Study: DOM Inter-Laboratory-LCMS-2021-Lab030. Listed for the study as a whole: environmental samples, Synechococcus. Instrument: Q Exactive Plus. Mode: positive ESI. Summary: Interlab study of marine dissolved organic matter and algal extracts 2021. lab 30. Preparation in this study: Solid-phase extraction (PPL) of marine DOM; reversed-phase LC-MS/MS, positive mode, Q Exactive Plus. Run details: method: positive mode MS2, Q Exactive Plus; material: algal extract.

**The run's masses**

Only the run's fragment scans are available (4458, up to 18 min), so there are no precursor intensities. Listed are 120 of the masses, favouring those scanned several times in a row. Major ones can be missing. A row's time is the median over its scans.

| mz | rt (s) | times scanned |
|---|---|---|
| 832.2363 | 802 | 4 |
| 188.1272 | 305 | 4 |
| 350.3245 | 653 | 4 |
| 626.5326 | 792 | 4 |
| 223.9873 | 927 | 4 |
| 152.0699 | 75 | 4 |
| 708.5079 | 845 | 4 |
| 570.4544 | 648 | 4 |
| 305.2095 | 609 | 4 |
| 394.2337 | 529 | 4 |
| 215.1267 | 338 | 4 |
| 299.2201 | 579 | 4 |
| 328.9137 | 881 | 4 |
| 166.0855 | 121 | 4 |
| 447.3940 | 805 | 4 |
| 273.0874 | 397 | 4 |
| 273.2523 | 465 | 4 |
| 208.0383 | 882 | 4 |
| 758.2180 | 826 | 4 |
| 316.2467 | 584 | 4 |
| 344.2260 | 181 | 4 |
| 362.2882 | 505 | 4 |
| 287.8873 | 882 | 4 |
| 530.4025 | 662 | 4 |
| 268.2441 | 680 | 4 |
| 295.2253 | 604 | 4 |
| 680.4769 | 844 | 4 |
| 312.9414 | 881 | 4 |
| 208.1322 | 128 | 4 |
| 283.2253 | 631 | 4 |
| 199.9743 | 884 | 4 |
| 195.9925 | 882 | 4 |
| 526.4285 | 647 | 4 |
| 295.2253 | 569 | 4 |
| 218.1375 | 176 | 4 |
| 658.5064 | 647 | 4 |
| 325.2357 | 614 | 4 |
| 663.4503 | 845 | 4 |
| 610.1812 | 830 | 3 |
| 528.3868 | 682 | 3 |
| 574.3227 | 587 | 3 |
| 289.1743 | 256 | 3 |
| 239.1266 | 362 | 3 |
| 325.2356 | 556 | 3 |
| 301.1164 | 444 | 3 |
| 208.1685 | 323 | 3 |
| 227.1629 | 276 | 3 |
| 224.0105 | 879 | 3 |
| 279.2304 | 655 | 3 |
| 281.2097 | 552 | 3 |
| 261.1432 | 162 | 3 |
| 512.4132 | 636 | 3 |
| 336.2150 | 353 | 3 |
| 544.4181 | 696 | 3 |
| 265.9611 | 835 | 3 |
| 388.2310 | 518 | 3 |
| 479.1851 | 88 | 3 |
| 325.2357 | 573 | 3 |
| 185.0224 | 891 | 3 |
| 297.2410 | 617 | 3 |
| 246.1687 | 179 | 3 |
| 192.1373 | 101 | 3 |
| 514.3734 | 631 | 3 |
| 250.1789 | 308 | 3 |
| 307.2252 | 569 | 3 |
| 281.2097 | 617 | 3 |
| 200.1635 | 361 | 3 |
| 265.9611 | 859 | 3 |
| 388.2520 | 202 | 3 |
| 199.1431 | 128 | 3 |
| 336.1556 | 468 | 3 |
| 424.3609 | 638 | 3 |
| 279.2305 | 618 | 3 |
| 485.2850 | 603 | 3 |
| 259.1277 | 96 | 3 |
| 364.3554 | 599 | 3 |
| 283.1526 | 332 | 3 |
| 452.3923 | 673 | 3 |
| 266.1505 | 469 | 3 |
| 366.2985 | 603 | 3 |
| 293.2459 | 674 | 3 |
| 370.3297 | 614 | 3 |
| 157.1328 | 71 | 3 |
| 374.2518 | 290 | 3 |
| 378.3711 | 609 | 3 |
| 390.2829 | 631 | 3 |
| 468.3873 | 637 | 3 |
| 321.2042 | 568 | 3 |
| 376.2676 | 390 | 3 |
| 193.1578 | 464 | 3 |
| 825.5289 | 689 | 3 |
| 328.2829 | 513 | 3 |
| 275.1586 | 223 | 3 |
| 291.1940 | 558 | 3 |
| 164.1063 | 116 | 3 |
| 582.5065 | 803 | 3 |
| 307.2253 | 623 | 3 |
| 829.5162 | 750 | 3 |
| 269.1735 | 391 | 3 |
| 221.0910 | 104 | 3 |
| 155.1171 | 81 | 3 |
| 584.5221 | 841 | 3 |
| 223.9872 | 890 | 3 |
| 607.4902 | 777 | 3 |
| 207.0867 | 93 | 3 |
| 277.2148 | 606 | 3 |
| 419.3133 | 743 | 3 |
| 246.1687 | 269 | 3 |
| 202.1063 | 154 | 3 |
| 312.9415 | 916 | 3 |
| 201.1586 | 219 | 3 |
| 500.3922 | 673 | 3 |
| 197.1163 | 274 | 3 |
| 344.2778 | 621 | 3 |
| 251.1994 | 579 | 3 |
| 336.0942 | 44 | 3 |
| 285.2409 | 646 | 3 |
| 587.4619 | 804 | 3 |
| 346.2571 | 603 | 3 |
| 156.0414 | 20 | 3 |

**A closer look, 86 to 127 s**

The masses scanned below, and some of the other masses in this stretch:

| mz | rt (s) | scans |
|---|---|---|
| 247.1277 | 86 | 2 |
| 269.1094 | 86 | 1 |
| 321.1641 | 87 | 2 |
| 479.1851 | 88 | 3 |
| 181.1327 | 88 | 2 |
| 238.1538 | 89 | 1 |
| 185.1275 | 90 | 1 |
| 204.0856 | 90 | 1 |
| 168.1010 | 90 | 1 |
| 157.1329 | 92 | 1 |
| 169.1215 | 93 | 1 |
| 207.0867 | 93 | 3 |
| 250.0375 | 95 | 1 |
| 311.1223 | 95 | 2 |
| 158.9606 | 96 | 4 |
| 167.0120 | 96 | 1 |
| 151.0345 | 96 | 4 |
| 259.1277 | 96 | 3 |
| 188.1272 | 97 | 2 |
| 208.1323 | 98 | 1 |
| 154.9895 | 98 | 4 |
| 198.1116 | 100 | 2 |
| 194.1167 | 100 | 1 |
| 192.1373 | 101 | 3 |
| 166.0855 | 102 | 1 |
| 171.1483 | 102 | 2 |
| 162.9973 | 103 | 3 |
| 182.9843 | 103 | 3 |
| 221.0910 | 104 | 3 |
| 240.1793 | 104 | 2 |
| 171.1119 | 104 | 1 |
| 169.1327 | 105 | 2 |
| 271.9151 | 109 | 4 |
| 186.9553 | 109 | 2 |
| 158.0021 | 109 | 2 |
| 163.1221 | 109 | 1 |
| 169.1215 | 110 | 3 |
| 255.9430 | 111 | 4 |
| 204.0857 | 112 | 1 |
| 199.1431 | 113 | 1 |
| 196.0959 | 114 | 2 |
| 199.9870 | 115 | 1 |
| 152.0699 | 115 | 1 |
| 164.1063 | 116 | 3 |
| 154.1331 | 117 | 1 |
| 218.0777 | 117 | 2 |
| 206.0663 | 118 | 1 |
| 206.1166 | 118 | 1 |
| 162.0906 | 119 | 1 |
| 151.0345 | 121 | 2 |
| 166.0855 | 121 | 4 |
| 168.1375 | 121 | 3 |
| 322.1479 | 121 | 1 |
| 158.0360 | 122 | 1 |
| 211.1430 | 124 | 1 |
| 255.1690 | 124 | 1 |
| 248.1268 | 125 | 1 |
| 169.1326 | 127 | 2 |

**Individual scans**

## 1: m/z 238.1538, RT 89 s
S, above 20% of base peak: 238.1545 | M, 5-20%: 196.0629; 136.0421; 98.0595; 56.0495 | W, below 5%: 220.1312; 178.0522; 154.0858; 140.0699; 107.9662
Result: Fragments with one fitting formula: 154.0858 C8H12NO2+, 140.0699 C7H10NO2+, 98.0595 C5H8NO+, 56.0495 C3H6N+.

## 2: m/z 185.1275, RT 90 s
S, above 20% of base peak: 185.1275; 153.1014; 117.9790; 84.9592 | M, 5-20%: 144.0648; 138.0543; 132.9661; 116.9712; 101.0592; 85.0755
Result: Ion formula C9H17N2O2+; adduct and structure open. Another ion of the same compound would help confirm this.

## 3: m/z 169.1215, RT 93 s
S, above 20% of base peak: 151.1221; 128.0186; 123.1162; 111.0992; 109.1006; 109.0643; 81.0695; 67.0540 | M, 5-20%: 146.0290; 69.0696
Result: Losses from the precursor: CH2O2 to 123.1162, C2H4O2 to 109.1006. Fragments with one fitting formula: 123.1162 C9H15+, 109.1006 C8H13+, 109.0643 C7H9O+, 81.0695 C6H9+, 69.0696 C5H9+, 67.0540 C5H7+.

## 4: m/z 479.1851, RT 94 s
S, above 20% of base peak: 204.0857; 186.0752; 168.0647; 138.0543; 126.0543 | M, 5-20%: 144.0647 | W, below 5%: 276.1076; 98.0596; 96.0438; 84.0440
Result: Likely (NAG)(NAM)-None, CC(=O)NC1C(OC2C(CO)OC(O)C(NC(C)=O)C2OC(C)C(=O)O)OC(CO)C(O)C1O or a close isomer (C19H32N2O13, [M+H-H2O]+). Class: Organooxygen compounds.
Fragment ions: 98.0596 C5H8NO+; 126.0543 C6H8NO2+; 138.0543 C7H8NO2+; 144.0647 C6H10NO3+; 168.0647 C8H10NO3+; 186.0752 C8H12NO4+; 204.0857 C8H14NO5+
Ranked candidates: (NAG)(NAM)-None, CC(=O)NC1C(OC2C(CO)OC(O)C(NC(C)=O)C2OC(C)C(=O)O)OC(CO)C(O)C1O as [M+H-H2O]+, p=0.48; (NAG)(anNAM)-None, CC(=O)NC1C(OC2C3COC(O3)C(NC(C)=O)C2OC(C)C(=O)O)OC(CO)C(O)C1O as [M+H]+, p=0.07; beta-MurNAc-(1->4)-GlcpNAc, CC(=O)NC1C(O)OC(CO)C(OC2OC(CO)C(O)C(OC(C)C(=O)O)C2NC(C)=O)C1O as [M+H-H2O]+, p=0.07; CC(=O)NC1C(OC(=O)C(C)OC2C(O)C(CO)OC(O)C2NC(C)=O)OC(CO)C(O)C1O as [M+H-H2O]+, p=0.03; not listed, p=0.35

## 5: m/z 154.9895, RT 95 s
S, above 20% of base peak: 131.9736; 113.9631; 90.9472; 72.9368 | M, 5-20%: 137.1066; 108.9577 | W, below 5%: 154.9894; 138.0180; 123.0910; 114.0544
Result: Likely inorganic or metal-containing ion.

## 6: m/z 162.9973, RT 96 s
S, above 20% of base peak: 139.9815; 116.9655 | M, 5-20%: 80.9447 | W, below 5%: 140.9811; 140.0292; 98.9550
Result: Likely inorganic or metal-containing ion.

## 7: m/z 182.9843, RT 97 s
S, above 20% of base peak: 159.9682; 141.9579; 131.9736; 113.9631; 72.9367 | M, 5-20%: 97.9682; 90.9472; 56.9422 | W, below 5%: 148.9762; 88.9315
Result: Likely inorganic or metal-containing ion.

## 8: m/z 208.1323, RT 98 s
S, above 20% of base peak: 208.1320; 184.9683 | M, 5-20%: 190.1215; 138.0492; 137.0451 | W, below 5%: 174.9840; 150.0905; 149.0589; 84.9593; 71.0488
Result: Best ion formula, uncertain: C12H18NO2+.

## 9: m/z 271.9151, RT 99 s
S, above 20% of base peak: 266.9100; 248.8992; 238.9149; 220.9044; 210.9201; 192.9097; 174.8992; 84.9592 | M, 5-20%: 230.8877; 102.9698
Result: Likely inorganic or metal-containing ion.

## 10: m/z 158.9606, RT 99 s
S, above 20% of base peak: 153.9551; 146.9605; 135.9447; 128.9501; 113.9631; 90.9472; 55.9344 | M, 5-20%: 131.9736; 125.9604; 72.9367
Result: Likely inorganic or metal-containing ion.

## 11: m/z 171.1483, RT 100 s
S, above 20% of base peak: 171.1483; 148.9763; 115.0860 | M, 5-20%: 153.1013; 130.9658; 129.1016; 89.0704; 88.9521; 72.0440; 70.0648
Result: Likely formula C9H18N2O ([M+H]+, ion C9H19N2O+).
Fragment ions: 70.0648 C4H8N+ (loss of C5H11NO); 72.0440 C3H6NO+ (loss of C6H13N); 89.0704 C3H9N2O+ (loss of C6H10); 115.0860 C5H11N2O+ (loss of C4H8); 129.1016 C6H13N2O+ (loss of C3H6); 171.1483 C9H19N2O+ (precursor)

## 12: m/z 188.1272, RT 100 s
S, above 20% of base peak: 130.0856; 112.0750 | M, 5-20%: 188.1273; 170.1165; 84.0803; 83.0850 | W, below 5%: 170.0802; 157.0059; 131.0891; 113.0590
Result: [M+H]+ of C9H17NO3; best candidate, uncertain: CC(=O)CC(C)NCCCC(=O)O. Class: Carboxylic acids and derivatives.
Fragment ions: 83.0850 C6H11+ (loss of C3H7NO3); 84.0803 C5H10N+ (loss of C4H8O3); 112.0750 C6H10NO+ (loss of C3H8O2); 130.0856 C6H12NO2+ (loss of C3H6O); 170.1165 C9H16NO2+ (loss of H2O); 188.1273 C9H18NO3+ (precursor)
Ranked candidates for C9H17NO3 [M+H]+: CC(=O)CC(C)NCCCC(=O)O, p=0.57; CC(=O)CC(C)NC(C)(C)C(=O)O, p=0.13; not listed, p=0.30

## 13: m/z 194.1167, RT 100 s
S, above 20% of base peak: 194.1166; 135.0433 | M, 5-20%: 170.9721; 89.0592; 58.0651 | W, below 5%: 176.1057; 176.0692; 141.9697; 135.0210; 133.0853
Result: Best ion formula, uncertain: C11H16NO2+.
Fragment ions: 58.0651 C3H8N+ (loss of C8H8O2); 135.0433 C8H7O2+ (loss of C3H9N); 176.1057 C11H14NO+ (loss of H2O); 194.1166 C11H16NO2+ (precursor)
Ranked candidates for C11H16NO2 [M]+: (3-carboxyphenyl)methyl-trimethylazanium, C[N+](C)(C)Cc1cccc(C(=O)O)c1, p=0.47; (4-carboxyphenyl)methyl-trimethylazanium, C[N+](C)(C)Cc1ccc(C(=O)O)cc1, p=0.05; not listed, p=0.48

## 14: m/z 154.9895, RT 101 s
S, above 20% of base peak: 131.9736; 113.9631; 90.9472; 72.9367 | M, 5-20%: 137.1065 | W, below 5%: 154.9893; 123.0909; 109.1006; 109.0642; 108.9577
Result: Likely inorganic or metal-containing ion.

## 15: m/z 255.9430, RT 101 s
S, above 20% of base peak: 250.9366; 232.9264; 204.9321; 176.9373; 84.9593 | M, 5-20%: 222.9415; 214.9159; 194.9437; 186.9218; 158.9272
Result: Likely inorganic or metal-containing ion.

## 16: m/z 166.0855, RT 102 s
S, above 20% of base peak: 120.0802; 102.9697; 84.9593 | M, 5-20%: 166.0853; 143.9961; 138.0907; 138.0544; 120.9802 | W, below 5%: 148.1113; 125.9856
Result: Ion formula C9H12NO2+; adduct and structure open. Some main peaks are unassigned, so the spectrum may be mixed.

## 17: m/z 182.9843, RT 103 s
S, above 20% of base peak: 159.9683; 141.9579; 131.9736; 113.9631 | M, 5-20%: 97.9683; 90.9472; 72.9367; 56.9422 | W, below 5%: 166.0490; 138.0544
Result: Likely inorganic or metal-containing ion.

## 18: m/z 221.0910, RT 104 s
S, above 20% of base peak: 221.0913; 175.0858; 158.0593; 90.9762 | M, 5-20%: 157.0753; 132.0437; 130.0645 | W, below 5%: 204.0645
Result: [M+H]+ of C11H12N2O3; best candidate, uncertain: Oxindolylalanine, NC(CC1C(=O)Nc2ccccc21)C(=O)O. Class: Indoles and derivatives.
Fragment ions: 130.0645 C9H8N+ (loss of C2H5NO3); 132.0437 C8H6NO+ (loss of C3H7NO2); 157.0753 C10H9N2+ (loss of CH2O2 + H2O); 158.0593 C10H8NO+ (loss of CH5NO2); 175.0858 C10H11N2O+ (loss of CH2O2); 221.0913 C11H13N2O3+ (precursor)
Ranked candidates for C11H12N2O3 [M+H]+: Oxindolylalanine, NC(CC1C(=O)Nc2ccccc21)C(=O)O, p=0.64; O=C(O)C1CC2c3ccccc3NOC2N1, p=0.04; 2-(3-amino-2-oxo-3,4-dihydro-1H-quinolin-4-yl)acetic acid, NC1C(=O)Nc2ccccc2C1CC(=O)O, p=0.04; O=C(O)C1CC2(O)c3ccccc3NC2N1, p=0.03; not listed, p=0.25

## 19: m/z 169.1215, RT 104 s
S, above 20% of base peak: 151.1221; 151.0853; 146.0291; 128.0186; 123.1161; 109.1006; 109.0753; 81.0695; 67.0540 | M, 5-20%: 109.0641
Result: Ion formula C10H17O2+; adduct and structure open.
Fragment ions: 67.0540 C5H7+ (loss of C5H10O2); 81.0695 C6H9+ (loss of C4H8O2); 109.0641 C7H9O+ (loss of C3H8O); 109.1006 C8H13+ (loss of C2H4O2); 123.1161 C9H15+ (loss of CH2O2)

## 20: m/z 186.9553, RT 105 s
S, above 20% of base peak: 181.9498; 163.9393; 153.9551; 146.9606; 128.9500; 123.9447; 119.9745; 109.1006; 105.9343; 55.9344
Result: Likely inorganic or metal-containing ion.

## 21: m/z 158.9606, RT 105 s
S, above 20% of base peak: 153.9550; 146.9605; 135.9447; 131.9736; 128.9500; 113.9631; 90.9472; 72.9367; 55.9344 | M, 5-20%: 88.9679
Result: Likely inorganic or metal-containing ion.

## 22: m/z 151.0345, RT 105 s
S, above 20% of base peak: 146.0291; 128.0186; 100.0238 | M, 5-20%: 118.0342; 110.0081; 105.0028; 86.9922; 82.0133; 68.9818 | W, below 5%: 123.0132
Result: Probably not a sample metabolite as such: magnesium adduct ion, MgC5H7N2O2+.

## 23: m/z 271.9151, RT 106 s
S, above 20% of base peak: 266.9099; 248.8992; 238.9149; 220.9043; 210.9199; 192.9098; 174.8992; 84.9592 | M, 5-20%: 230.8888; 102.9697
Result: Likely inorganic or metal-containing ion.

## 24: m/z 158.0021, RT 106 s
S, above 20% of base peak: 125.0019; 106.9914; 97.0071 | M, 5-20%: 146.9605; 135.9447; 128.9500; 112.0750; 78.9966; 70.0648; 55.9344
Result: Unassigned.

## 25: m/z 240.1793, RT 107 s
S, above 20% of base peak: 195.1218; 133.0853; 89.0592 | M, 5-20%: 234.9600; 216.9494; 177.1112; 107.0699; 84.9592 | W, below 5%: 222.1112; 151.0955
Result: Likely 3,6,9,12-Tetraoxatetradecan-1-ol, CCOCCOCCOCCOCCO (C10H22O5, [M+NH4]+). Class: Organooxygen compounds.
Fragment ions: 89.0592 C4H9O2+; 107.0699 C4H11O3+ (piece *OCCOCCO); 151.0955 C6H15O4+ (piece *OCCOCCOCCO); 177.1112 C8H17O4+; 195.1218 C8H19O5+ (loss of C2H7N)
Ranked candidates for C10H22O5 [M+NH4]+: 3,6,9,12-Tetraoxatetradecan-1-ol, CCOCCOCCOCCOCCO, p=0.71; not listed, p=0.29

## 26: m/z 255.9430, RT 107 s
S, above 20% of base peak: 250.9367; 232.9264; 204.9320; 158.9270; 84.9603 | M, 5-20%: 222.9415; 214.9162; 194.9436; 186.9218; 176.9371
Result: Likely inorganic or metal-containing ion.

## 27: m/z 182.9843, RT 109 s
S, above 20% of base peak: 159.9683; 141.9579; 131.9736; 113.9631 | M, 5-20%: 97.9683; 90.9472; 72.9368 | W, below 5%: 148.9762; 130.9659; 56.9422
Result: Likely inorganic or metal-containing ion.

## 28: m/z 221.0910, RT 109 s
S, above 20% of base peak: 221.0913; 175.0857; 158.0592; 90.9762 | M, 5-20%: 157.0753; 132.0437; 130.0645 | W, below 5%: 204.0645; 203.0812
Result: [M+H]+ of C11H12N2O3; best candidate, uncertain: Oxindolylalanine, NC(CC1C(=O)Nc2ccccc21)C(=O)O.
Fragment ions: 130.0645 C9H8N+ (loss of C2H5NO3); 132.0437 C8H6NO+ (loss of C3H7NO2); 157.0753 C10H9N2+ (loss of CH2O2 + H2O); 158.0592 C10H8NO+ (loss of CH5NO2); 175.0857 C10H11N2O+ (loss of CH2O2); 221.0913 C11H13N2O3+ (precursor)
Ranked candidates for C11H12N2O3 [M+H]+: Oxindolylalanine, NC(CC1C(=O)Nc2ccccc21)C(=O)O, p=0.63; O=C(O)C1CC2c3ccccc3NOC2N1, p=0.04; 2-(3-amino-2-oxo-3,4-dihydro-1H-quinolin-4-yl)acetic acid, NC1C(=O)Nc2ccccc2C1CC(=O)O, p=0.04; O=C(O)C1CC2(O)c3ccccc3NC2N1, p=0.03; not listed, p=0.26

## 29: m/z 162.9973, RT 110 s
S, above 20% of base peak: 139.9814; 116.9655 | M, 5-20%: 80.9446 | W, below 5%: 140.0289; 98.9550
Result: Likely inorganic or metal-containing ion.

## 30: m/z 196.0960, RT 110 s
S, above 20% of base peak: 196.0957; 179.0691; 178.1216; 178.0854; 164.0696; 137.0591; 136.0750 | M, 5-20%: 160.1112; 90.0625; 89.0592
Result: Likely formula C10H13NO3 ([M+H]+, ion C10H14NO3+). This scan alone may not settle the call.
Fragment ions: 89.0592 C4H9O2+ (loss of C6H5NO); 136.0750 C8H10NO+ (loss of C2H4O2); 137.0591 C8H9O2+ (loss of C2H5NO); 164.0696 C9H10NO2+ (loss of CH4O); 178.0854 C10H12NO2+ (loss of H2O); 179.0691 C10H11O3+ (loss of NH3); 196.0957 C10H14NO3+ (precursor)
Ranked candidates for C10H13NO3 [M+H]+: Tyrosine methyl ester, COC(=O)C(N)Cc1ccc(O)cc1, p=0.10; not listed, p=0.90

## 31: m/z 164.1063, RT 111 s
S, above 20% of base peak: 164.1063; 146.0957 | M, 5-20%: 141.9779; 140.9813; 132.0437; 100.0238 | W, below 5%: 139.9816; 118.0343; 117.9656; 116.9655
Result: Likely formula C10H13NO ([M+H]+, ion C10H14NO+).

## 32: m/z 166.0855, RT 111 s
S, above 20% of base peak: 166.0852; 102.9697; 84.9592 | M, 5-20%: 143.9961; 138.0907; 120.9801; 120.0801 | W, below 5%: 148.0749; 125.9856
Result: Ion formula C9H12NO2+; adduct and structure open. Some main peaks are unassigned, so the spectrum may be mixed.

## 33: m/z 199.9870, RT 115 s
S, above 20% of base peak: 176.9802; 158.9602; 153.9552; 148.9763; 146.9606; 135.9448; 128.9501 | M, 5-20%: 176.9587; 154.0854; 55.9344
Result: Likely inorganic or metal-containing ion.

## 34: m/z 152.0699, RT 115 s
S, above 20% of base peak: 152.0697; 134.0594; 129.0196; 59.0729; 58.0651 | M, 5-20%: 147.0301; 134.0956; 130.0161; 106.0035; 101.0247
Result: Ion formula C8H10NO2+; adduct and structure open.

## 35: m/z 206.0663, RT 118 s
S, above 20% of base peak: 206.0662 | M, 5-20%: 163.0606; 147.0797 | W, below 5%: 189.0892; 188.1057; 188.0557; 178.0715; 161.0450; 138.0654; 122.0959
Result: Best ion formula, uncertain: C8H8N5O2+.
Fragment ions: 138.0654 C6H8N3O+ (loss of C2N2O); 161.0450 C7H5N4O+ (loss of CH3NO); 163.0606 C7H7N4O+ (loss of HNCO); 178.0715 C7H8N5O+ (loss of CO); 188.0557 C8H6N5O+ (loss of H2O); 206.0662 C8H8N5O2+ (precursor)

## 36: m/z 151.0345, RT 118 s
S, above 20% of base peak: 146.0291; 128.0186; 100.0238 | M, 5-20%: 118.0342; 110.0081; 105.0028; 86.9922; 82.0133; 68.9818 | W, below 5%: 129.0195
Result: Probably not a sample metabolite as such: magnesium adduct ion, MgC5H7N2O2+.

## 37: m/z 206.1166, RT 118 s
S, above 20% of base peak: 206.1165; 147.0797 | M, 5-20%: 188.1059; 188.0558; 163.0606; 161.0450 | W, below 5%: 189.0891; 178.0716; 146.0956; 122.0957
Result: Best ion formula, uncertain: C12H16NO2+.

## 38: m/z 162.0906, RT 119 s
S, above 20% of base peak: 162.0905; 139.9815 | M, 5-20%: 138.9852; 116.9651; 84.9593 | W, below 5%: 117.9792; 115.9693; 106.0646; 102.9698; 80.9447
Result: Best ion formula, uncertain: C10H12NO+.

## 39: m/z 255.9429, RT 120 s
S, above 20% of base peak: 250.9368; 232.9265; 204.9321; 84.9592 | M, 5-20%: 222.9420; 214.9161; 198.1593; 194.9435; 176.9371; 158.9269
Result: Likely inorganic or metal-containing ion.

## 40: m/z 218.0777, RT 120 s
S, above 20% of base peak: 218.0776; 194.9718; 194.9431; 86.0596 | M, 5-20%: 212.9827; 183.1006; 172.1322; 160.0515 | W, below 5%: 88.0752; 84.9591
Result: Comes out with scan 30, and the two masses fit one molecule, C10H13NO3, as [M+H]+ there and [M+Na]+ here. So this ion is probably C10H13NNaO3+.

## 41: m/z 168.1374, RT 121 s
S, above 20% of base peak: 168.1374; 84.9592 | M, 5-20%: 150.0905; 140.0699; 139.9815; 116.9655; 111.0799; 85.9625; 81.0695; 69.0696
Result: Likely formula C10H17NO ([M+H]+, ion C10H18NO+).

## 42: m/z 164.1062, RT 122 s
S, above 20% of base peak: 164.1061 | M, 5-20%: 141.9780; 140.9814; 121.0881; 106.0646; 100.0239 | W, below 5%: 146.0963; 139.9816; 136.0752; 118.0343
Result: Likely formula C10H13NO ([M+H]+, ion C10H14NO+).

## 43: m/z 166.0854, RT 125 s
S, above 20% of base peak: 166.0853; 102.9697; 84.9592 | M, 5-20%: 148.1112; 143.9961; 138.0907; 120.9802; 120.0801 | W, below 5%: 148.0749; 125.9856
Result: Ion formula C9H12NO2+; adduct and structure open. Some main peaks are unassigned, so the spectrum may be mixed.

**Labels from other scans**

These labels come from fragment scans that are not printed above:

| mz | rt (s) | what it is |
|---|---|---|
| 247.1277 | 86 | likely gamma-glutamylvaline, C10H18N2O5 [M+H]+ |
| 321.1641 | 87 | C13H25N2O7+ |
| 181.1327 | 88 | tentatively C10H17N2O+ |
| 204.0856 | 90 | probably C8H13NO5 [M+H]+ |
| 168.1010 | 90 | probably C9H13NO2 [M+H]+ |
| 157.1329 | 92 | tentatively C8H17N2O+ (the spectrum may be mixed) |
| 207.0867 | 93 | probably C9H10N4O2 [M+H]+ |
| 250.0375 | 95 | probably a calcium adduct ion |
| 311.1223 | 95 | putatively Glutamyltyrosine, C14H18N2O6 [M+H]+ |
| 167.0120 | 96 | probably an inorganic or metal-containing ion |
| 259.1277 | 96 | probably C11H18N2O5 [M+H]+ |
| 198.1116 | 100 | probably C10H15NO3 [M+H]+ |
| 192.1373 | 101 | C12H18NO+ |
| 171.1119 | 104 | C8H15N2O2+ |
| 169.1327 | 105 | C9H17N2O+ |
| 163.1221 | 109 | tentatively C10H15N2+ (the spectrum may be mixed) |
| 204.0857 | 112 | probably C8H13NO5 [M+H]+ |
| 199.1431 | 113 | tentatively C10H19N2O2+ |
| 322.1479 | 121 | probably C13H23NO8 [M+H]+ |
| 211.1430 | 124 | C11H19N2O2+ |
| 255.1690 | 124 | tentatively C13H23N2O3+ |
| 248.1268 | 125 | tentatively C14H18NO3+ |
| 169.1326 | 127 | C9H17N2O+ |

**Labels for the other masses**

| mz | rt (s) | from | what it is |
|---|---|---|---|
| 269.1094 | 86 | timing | probably [M+Na]+ of the molecule that gives 247.1277 (likely gamma-glutamylvaline) |
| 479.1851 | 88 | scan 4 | likely (NAG)(NAM)-None or an isomer, C19H32N2O13 [M+H-H2O]+ |
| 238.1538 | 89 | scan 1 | unassigned |
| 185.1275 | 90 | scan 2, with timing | probably [M+NH4]+ of the molecule that gives 168.1010 (C9H13NO2) |
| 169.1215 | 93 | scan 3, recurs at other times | unassigned (perhaps background, or a peak's tail) |
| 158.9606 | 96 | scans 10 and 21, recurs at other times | probably an inorganic or metal-containing ion (perhaps background, or a peak's tail) |
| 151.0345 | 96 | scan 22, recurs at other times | probably a magnesium adduct ion (perhaps background, or a peak's tail) |
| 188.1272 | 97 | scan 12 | tentatively CC(=O)CC(C)NCCCC(=O)O, C9H17NO3 [M+H]+ |
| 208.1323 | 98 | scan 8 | tentatively C12H18NO2+ |
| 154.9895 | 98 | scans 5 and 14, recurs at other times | probably an inorganic or metal-containing ion (perhaps background, or a peak's tail) |
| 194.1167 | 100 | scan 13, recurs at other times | tentatively C11H16NO2+ (perhaps background, or a peak's tail) |
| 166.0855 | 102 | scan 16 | probably C9H12NO2+ (the spectrum may be mixed) |
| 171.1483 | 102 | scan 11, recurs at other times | probably C9H18N2O [M+H]+ (perhaps background, or a peak's tail) |
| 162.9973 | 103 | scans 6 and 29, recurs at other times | probably an inorganic or metal-containing ion (perhaps background, or a peak's tail) |
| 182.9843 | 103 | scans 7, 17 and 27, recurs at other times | probably an inorganic or metal-containing ion (perhaps background, or a peak's tail) |
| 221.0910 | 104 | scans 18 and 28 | tentatively Oxindolylalanine, C11H12N2O3 [M+H]+ |
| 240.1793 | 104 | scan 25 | likely 3,6,9,12-Tetraoxatetradecan-1-ol, C10H22O5 [M+NH4]+, usually a lab contaminant |
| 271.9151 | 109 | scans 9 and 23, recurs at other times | probably an inorganic or metal-containing ion (perhaps background, or a peak's tail) |
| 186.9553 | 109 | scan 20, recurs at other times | probably an inorganic or metal-containing ion (perhaps background, or a peak's tail) |
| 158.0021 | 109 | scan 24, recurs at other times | unassigned (perhaps background, or a peak's tail) |
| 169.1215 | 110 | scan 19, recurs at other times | C10H17O2+ (perhaps background, or a peak's tail) |
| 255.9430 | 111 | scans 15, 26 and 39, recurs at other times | probably an inorganic or metal-containing ion (perhaps background, or a peak's tail) |
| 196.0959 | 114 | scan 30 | probably C10H13NO3 [M+H]+ |
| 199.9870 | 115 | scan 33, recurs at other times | probably an inorganic or metal-containing ion (perhaps background, or a peak's tail) |
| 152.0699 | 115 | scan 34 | probably C8H10NO2+ |
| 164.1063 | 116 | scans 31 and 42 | probably C10H13NO [M+H]+ |
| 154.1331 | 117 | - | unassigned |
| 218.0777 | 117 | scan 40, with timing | probably [M+Na]+ of the molecule that gives 196.0959 (C10H13NO3) |
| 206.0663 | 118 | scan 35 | tentatively C8H8N5O2+ |
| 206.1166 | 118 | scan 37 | tentatively C12H16NO2+ |
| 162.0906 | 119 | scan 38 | tentatively C10H12NO+ |
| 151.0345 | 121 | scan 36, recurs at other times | probably a magnesium adduct ion (perhaps background, or a peak's tail) |
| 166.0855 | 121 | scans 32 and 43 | probably C9H12NO2+ (the spectrum may be mixed) |
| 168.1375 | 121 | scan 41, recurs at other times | probably C10H17NO [M+H]+ (perhaps background, or a peak's tail) |
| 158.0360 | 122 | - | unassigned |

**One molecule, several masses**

- At 86 s, 2 masses probably come from one molecule, likely gamma-glutamylvaline (C10H18N2O5): 247.1277 [M+H]+ and 269.1094 [M+Na]+.
- At 90 s, 2 masses probably come from one molecule, C9H13NO2: 168.1010 [M+H]+ and 185.1275 [M+NH4]+.
- At 114 s, 2 masses probably come from one molecule, C10H13NO3: 196.0959 [M+H]+ and 218.0777 [M+Na]+.